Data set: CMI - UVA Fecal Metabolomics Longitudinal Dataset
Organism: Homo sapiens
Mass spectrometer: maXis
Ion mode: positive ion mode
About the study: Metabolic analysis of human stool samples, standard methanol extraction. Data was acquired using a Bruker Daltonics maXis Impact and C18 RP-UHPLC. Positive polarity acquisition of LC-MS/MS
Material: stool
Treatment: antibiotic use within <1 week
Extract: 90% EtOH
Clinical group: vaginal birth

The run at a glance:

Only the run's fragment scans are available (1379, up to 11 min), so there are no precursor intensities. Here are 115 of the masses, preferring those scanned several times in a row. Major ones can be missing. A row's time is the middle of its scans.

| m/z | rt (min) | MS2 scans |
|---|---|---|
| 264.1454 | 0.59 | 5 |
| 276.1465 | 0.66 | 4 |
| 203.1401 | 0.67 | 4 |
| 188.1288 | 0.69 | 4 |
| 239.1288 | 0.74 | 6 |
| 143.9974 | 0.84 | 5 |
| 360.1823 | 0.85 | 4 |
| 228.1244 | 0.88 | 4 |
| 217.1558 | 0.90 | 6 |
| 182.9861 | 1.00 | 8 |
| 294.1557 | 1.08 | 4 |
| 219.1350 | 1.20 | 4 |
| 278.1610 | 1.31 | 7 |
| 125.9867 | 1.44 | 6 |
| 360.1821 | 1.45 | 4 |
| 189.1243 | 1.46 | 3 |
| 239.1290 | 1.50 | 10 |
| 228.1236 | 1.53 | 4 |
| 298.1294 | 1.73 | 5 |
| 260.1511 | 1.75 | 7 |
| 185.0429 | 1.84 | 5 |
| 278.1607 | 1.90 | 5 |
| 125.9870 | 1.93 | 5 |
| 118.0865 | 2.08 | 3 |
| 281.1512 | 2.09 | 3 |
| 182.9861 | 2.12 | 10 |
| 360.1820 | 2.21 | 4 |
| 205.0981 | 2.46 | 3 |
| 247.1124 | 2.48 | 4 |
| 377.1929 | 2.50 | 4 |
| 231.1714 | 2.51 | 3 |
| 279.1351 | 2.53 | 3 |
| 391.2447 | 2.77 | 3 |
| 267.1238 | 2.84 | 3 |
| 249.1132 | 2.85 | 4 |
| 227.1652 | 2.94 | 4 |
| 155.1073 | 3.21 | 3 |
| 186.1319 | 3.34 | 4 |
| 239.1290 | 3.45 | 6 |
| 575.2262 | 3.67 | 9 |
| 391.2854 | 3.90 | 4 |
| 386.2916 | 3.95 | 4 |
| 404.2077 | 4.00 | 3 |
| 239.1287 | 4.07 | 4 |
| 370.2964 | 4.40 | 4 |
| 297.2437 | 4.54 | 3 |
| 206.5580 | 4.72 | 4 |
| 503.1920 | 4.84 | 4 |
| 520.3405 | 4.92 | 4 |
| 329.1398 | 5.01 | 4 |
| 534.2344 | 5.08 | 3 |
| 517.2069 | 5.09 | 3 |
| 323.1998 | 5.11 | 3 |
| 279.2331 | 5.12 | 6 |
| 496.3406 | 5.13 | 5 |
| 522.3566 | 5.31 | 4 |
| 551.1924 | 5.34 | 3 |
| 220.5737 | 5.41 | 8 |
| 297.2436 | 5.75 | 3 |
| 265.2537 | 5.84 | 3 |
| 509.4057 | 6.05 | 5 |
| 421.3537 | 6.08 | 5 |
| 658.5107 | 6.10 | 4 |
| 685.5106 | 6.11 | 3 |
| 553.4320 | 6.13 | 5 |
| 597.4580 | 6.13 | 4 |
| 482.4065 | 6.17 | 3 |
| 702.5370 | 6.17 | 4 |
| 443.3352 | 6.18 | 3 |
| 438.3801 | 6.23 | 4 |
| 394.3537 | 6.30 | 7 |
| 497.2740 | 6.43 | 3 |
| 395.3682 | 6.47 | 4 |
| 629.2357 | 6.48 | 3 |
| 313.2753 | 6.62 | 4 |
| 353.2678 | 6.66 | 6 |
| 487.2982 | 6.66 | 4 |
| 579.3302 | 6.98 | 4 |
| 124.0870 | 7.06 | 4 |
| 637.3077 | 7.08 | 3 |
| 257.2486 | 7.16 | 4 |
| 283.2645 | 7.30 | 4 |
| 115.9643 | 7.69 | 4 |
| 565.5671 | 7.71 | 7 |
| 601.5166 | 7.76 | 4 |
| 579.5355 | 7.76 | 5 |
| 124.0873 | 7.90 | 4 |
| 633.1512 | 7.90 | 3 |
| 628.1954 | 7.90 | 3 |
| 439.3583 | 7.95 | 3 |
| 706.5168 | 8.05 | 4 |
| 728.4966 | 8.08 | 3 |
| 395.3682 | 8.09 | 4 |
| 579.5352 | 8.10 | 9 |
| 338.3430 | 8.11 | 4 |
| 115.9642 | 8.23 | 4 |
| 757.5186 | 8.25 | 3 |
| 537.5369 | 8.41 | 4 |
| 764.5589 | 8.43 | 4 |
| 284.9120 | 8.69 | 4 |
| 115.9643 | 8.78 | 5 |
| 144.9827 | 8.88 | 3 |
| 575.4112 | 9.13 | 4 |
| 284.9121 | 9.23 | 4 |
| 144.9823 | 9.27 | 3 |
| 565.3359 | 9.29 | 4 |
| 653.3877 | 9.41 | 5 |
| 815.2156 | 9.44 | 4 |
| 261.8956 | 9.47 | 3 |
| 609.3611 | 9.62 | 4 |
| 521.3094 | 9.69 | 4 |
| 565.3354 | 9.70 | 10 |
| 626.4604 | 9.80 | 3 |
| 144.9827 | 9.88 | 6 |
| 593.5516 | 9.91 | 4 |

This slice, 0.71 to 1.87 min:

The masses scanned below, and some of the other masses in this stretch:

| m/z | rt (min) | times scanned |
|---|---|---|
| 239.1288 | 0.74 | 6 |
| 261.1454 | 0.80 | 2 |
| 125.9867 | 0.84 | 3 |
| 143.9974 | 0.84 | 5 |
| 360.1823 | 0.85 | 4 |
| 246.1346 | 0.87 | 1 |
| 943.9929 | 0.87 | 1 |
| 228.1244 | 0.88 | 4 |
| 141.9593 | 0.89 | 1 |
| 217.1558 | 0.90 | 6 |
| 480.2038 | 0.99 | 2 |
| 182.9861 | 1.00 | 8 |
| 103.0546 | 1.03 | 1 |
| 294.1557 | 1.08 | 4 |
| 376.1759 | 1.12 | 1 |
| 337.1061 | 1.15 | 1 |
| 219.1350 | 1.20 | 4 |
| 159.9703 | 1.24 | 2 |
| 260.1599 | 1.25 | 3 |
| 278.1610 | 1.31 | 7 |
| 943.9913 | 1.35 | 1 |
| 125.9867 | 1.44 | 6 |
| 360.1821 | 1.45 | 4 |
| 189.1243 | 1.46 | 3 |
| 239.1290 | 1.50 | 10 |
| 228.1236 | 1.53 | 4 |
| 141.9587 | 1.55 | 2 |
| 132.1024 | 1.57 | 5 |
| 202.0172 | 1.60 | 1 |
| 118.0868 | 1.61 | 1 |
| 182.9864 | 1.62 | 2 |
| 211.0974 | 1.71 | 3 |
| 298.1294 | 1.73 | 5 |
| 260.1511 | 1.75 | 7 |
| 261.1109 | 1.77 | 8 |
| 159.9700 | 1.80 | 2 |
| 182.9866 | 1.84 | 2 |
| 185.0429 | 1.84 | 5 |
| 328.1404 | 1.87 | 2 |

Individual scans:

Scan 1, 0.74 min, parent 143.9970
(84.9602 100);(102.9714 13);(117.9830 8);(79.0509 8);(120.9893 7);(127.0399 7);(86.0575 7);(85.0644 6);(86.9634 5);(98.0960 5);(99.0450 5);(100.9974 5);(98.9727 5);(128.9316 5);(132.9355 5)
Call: Likely inorganic or metal-containing ion.

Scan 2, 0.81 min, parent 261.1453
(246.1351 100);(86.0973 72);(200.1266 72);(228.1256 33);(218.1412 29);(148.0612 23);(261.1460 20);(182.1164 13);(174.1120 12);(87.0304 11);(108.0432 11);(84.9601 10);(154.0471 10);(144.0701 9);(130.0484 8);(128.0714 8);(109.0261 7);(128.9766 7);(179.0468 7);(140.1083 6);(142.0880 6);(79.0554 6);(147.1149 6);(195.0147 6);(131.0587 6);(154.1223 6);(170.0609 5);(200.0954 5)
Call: By mass alone: 140.1083 C8H14NO+, 128.0714 C6H10NO2+, 86.0973 C5H12N+, 79.0554 C6H7+. Often a marker: 86.0973 (leucine or isoleucine immonium); isomers are possible. Formula: undetermined. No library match.

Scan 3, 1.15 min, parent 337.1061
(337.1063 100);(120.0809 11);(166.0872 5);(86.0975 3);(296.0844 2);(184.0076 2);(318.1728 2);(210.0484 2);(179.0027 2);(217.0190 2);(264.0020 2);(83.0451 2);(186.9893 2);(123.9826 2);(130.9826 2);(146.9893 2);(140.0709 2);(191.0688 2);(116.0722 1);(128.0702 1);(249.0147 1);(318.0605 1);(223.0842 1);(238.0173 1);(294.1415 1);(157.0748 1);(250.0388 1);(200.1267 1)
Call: By mass alone: 120.0809 C8H10N+, 86.0975 C5H12N+. Often a marker: 120.0809 (phenylalanine immonium), 86.0975 (leucine or isoleucine immonium); isomers are possible. Formula: undetermined. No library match.

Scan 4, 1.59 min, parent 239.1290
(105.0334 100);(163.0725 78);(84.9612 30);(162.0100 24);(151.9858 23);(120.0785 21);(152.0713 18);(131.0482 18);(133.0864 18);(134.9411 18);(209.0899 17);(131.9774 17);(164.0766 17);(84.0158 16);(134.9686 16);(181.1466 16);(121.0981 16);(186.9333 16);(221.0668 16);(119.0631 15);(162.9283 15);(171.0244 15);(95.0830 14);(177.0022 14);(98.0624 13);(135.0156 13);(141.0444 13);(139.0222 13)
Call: Tentative composition C13H19O4+. Some main peaks are unassigned, so the spectrum may be mixed.

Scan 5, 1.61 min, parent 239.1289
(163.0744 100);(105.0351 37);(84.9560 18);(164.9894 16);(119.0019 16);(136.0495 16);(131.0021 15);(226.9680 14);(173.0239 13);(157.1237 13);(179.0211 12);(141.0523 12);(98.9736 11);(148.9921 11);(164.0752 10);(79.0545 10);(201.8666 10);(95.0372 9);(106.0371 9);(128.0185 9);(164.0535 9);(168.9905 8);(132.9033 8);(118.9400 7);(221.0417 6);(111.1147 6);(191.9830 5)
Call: Tentative composition C13H19O4+. Some main peaks are unassigned, so the spectrum may be mixed.

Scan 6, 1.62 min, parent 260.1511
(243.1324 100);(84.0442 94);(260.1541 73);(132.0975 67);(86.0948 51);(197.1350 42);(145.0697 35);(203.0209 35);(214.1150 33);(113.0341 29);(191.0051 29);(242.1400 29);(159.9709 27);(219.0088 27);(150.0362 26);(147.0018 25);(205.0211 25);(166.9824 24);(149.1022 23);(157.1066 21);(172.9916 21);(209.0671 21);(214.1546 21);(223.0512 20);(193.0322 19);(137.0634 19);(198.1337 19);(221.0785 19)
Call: Losses from the precursor: H2O to 242.1400. By mass alone: 84.0442 C4H6NO+. Often a marker: 84.0442 (glutamate or glutamine fragment); isomers are possible. Formula: undetermined. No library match.

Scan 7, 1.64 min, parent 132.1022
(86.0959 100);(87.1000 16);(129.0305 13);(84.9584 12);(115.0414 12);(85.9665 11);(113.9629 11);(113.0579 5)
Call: [M+H]+ of C6H13NO2; a weak lead is Leucine, CC(C)CC(N)C(=O)O or something close to it. Likely class: Carboxylic acids and derivatives. A better scan would help confirm this.
Annotated peaks: 86.0959: C5H12N+ (loss of CH2O2)

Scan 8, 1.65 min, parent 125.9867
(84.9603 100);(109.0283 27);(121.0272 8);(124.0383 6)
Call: Likely inorganic or metal-containing ion. A better scan would help confirm this.

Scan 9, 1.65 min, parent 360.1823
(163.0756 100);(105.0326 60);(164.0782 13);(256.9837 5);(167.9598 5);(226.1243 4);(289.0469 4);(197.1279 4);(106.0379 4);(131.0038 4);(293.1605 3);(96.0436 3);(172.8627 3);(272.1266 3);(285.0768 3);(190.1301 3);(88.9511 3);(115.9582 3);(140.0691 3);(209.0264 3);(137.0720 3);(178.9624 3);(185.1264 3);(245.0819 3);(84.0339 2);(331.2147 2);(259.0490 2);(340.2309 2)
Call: Composition C20H26NO5+; not identified further. A better scan would help confirm this.
Annotated peaks: 105.0326: C7H5O+; 163.0756: C10H11O2+; 226.1243: C15H16NO+

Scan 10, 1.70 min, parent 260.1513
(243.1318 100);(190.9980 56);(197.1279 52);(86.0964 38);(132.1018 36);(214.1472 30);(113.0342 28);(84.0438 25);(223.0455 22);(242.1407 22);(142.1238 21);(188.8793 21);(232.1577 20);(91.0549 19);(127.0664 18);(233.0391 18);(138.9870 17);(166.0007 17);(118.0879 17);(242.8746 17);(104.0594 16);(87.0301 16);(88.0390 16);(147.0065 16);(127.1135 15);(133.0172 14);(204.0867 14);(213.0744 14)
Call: Composition C12H22NO5+; not identified further. A better scan would help confirm this. Some main peaks are unassigned, so the spectrum may be mixed.

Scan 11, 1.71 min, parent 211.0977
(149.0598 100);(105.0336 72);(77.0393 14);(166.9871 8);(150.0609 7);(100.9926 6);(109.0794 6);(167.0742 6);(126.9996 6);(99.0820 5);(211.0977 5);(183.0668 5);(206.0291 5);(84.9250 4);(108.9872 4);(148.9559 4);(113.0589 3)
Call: Likely 2-(2-Hydroxyethoxy)ethyl benzoate, O=C(OCCOCCO)c1ccccc1 (C11H14O4, [M+H]+).
Annotated peaks: 77.0393: C6H5+ phenyl; 105.0336: C7H5O+ benzoyl; 149.0598: C9H9O2+ (*CCOC(=O)c1ccccc1); 183.0668: C9H11O4+ (loss of C2H4); 211.0977: C11H15O4+ (precursor)
Candidates for C11H14O4 [M+H]+, with the chance of each: 0.73 2-(2-Hydroxyethoxy)ethyl benzoate, O=C(OCCOCCO)c1ccccc1; 0.27 not listed

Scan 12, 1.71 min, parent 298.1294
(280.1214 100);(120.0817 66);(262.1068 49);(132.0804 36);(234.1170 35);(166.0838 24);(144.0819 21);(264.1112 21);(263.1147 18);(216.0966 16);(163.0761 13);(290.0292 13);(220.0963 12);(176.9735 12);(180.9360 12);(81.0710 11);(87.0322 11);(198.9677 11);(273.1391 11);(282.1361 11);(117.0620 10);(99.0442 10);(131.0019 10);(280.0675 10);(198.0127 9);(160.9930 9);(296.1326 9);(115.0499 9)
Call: Ion C14H20NO6+, likely [M+H]+ of C14H19NO6; structure open.
Annotated peaks: 81.0710: C6H9+; 99.0442: C5H7O2+; 120.0817: C8H10N+; 132.0804: C9H10N+; 144.0819: C10H10N+; 163.0761: C10H11O2+; 220.0963: C12H14NO3+ (loss of C2H6O3); 262.1068: C14H16NO4+ (loss of 2 H2O); 263.1147: C14H17NO4+•

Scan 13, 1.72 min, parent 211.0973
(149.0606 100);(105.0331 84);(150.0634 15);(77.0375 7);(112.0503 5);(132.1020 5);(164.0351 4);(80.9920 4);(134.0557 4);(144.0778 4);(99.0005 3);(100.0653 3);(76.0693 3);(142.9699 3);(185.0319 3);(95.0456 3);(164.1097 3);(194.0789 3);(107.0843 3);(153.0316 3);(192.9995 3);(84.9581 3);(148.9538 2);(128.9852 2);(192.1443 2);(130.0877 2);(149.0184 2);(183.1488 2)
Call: Likely 2-(2-Hydroxyethoxy)ethyl benzoate, O=C(OCCOCCO)c1ccccc1 (C11H14O4, [M+H]+). A better scan would help confirm this.
Annotated peaks: 105.0331: C7H5O+ benzoyl; 149.0606: C9H9O2+ (*CCOC(=O)c1ccccc1)
Candidates for C11H14O4 [M+H]+, with the chance of each: 0.77 2-(2-Hydroxyethoxy)ethyl benzoate, O=C(OCCOCCO)c1ccccc1; 0.23 not listed

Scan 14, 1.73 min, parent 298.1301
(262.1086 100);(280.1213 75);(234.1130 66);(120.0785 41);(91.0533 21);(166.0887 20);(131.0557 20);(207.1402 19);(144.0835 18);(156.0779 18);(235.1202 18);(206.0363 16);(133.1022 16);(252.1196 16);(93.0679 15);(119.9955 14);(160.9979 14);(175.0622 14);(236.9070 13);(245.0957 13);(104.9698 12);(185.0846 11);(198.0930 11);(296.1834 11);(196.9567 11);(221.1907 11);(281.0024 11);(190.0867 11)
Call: Ion C14H20NO6+, likely [M+H]+ of C14H19NO6; structure open.

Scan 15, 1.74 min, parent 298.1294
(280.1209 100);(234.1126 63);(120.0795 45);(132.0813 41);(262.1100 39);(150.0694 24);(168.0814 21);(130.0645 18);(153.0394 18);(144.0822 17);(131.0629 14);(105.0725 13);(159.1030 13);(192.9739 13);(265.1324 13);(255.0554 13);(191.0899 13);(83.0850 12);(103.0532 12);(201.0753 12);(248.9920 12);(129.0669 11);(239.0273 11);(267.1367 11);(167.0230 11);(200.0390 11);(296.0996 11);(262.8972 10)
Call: Ion C14H20NO6+, likely [M+H]+ of C14H19NO6; structure open.

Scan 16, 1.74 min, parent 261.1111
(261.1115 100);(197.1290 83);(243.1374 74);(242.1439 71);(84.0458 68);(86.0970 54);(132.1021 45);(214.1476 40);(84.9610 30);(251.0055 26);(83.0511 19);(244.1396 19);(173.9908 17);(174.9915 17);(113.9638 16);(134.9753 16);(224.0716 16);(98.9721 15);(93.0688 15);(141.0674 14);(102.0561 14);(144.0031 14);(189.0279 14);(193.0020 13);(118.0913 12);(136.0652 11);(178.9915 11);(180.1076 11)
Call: By mass alone: 102.0561 C4H8NO2+, 86.0970 C5H12N+. Often a marker: 86.0970 (leucine or isoleucine immonium); isomers are possible. Formula: undetermined. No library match.

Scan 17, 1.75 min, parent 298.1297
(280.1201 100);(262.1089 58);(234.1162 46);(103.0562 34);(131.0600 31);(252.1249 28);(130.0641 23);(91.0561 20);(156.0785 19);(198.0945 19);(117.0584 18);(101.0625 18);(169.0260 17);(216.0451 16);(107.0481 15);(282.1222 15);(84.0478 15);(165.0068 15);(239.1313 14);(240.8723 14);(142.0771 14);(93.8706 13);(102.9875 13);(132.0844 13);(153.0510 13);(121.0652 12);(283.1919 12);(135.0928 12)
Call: Composition C14H20NO6+; not identified further. A better scan would help confirm this. Some main peaks are unassigned, so the spectrum may be mixed.

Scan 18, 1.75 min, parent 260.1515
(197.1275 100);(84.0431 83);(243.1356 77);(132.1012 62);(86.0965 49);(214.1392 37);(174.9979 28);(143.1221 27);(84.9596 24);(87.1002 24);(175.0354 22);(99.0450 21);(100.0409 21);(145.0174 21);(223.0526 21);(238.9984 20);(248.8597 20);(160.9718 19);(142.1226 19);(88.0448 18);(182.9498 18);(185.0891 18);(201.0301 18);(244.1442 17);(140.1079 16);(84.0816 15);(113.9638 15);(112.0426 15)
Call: Composition C12H22NO5+; not identified further. A better scan would help confirm this. Some main peaks are unassigned, so the spectrum may be mixed.

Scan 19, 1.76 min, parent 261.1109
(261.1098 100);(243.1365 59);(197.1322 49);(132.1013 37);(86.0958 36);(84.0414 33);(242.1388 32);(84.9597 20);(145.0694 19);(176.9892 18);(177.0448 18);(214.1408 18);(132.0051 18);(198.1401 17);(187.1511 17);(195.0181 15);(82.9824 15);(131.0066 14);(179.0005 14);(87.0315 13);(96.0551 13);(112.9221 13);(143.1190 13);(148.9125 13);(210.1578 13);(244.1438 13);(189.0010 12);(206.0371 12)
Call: By mass alone: 143.1190 C7H15N2O+, 86.0958 C5H12N+. Often a marker: 86.0958 (leucine or isoleucine immonium); isomers are possible. Formula: undetermined. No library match.

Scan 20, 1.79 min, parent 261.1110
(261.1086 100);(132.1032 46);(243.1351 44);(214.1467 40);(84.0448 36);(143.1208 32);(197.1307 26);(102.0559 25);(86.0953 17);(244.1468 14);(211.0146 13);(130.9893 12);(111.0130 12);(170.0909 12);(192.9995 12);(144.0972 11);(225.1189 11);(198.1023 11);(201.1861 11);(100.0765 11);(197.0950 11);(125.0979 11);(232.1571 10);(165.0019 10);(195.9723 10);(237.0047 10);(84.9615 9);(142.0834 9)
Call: Losses from the precursor: CH2O2 + H2O to 197.0950. By mass alone: 132.1032 C6H14NO2+, 102.0559 C4H8NO2+, 100.0765 C5H10NO+, 84.0448 C4H6NO+. Often a marker: 84.0448 (glutamate or glutamine fragment); isomers are possible. Formula: undetermined. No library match.

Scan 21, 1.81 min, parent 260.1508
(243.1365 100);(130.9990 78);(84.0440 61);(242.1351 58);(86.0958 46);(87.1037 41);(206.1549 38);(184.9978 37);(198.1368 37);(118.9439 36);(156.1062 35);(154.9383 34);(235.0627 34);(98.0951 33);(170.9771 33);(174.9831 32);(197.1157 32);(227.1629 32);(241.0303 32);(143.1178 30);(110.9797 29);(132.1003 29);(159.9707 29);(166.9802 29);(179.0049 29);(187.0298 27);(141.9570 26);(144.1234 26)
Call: Tentative composition C12H22NO5+. Some main peaks are unassigned, so the spectrum may be mixed.

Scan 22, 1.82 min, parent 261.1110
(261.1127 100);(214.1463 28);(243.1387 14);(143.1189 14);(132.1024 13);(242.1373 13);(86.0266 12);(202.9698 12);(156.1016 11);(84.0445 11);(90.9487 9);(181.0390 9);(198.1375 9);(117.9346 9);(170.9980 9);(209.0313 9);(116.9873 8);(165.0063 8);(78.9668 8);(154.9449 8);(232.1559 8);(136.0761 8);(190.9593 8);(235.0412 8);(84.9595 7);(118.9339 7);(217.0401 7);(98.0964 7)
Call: By mass alone: 143.1189 C7H15N2O+, 98.0964 C6H12N+, 84.0445 C4H6NO+. Often a marker: 84.0445 (glutamate or glutamine fragment); isomers are possible. Formula: undetermined. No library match.

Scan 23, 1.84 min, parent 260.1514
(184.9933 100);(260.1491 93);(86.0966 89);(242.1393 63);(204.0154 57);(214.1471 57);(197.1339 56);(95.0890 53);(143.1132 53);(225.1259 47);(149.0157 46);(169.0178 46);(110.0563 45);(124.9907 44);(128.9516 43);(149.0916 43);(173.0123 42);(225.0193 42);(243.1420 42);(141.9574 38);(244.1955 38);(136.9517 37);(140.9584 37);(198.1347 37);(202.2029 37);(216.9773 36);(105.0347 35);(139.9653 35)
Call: Tentative composition C12H22NO5+. A better scan would help confirm this. Some main peaks are unassigned, so the spectrum may be mixed.

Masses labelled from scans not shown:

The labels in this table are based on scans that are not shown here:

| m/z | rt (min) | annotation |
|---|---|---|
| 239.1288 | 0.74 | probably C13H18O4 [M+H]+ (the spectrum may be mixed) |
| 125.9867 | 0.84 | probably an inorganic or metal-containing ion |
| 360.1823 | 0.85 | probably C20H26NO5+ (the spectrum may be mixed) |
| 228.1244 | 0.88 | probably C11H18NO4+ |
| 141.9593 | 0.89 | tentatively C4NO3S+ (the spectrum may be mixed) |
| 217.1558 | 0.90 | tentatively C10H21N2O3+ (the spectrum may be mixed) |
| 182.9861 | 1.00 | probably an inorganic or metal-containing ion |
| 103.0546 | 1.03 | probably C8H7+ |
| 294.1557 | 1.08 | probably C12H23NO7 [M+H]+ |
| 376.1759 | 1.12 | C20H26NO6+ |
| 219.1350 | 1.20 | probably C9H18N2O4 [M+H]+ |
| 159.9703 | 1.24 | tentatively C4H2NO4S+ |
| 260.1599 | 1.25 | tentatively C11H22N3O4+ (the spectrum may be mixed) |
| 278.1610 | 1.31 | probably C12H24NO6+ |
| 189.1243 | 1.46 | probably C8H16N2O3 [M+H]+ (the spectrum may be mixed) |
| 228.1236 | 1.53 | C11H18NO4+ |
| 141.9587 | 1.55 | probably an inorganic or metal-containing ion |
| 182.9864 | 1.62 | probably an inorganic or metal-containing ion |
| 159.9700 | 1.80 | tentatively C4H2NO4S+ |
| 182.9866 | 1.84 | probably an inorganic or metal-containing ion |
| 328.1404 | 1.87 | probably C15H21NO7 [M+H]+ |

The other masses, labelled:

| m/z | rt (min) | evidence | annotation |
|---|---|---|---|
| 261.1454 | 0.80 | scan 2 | unknown |
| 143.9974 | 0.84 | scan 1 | probably an inorganic or metal-containing ion |
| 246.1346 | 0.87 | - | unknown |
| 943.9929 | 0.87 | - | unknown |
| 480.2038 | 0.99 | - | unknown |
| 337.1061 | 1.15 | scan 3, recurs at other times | unknown (perhaps background, or a peak's tail) |
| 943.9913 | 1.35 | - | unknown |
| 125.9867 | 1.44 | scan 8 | probably an inorganic or metal-containing ion |
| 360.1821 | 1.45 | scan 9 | probably C20H26NO5+ |
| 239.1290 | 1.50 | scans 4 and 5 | tentatively C13H19O4+ (the spectrum may be mixed) |
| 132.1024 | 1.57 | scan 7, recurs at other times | tentatively Leucine or an isomer, C6H13NO2 [M+H]+ (perhaps background, or a peak's tail) |
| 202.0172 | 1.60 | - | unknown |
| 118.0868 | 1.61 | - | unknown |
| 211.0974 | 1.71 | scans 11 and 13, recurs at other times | likely 2-(2-Hydroxyethoxy)ethyl benzoate, C11H14O4 [M+H]+, usually a lab contaminant (perhaps background, or a peak's tail) |
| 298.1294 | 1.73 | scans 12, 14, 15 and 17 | probably C14H19NO6 [M+H]+ |
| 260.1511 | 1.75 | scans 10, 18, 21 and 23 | probably C12H22NO5+ (the spectrum may be mixed) |
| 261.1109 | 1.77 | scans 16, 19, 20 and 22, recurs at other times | unknown (perhaps background, or a peak's tail) |
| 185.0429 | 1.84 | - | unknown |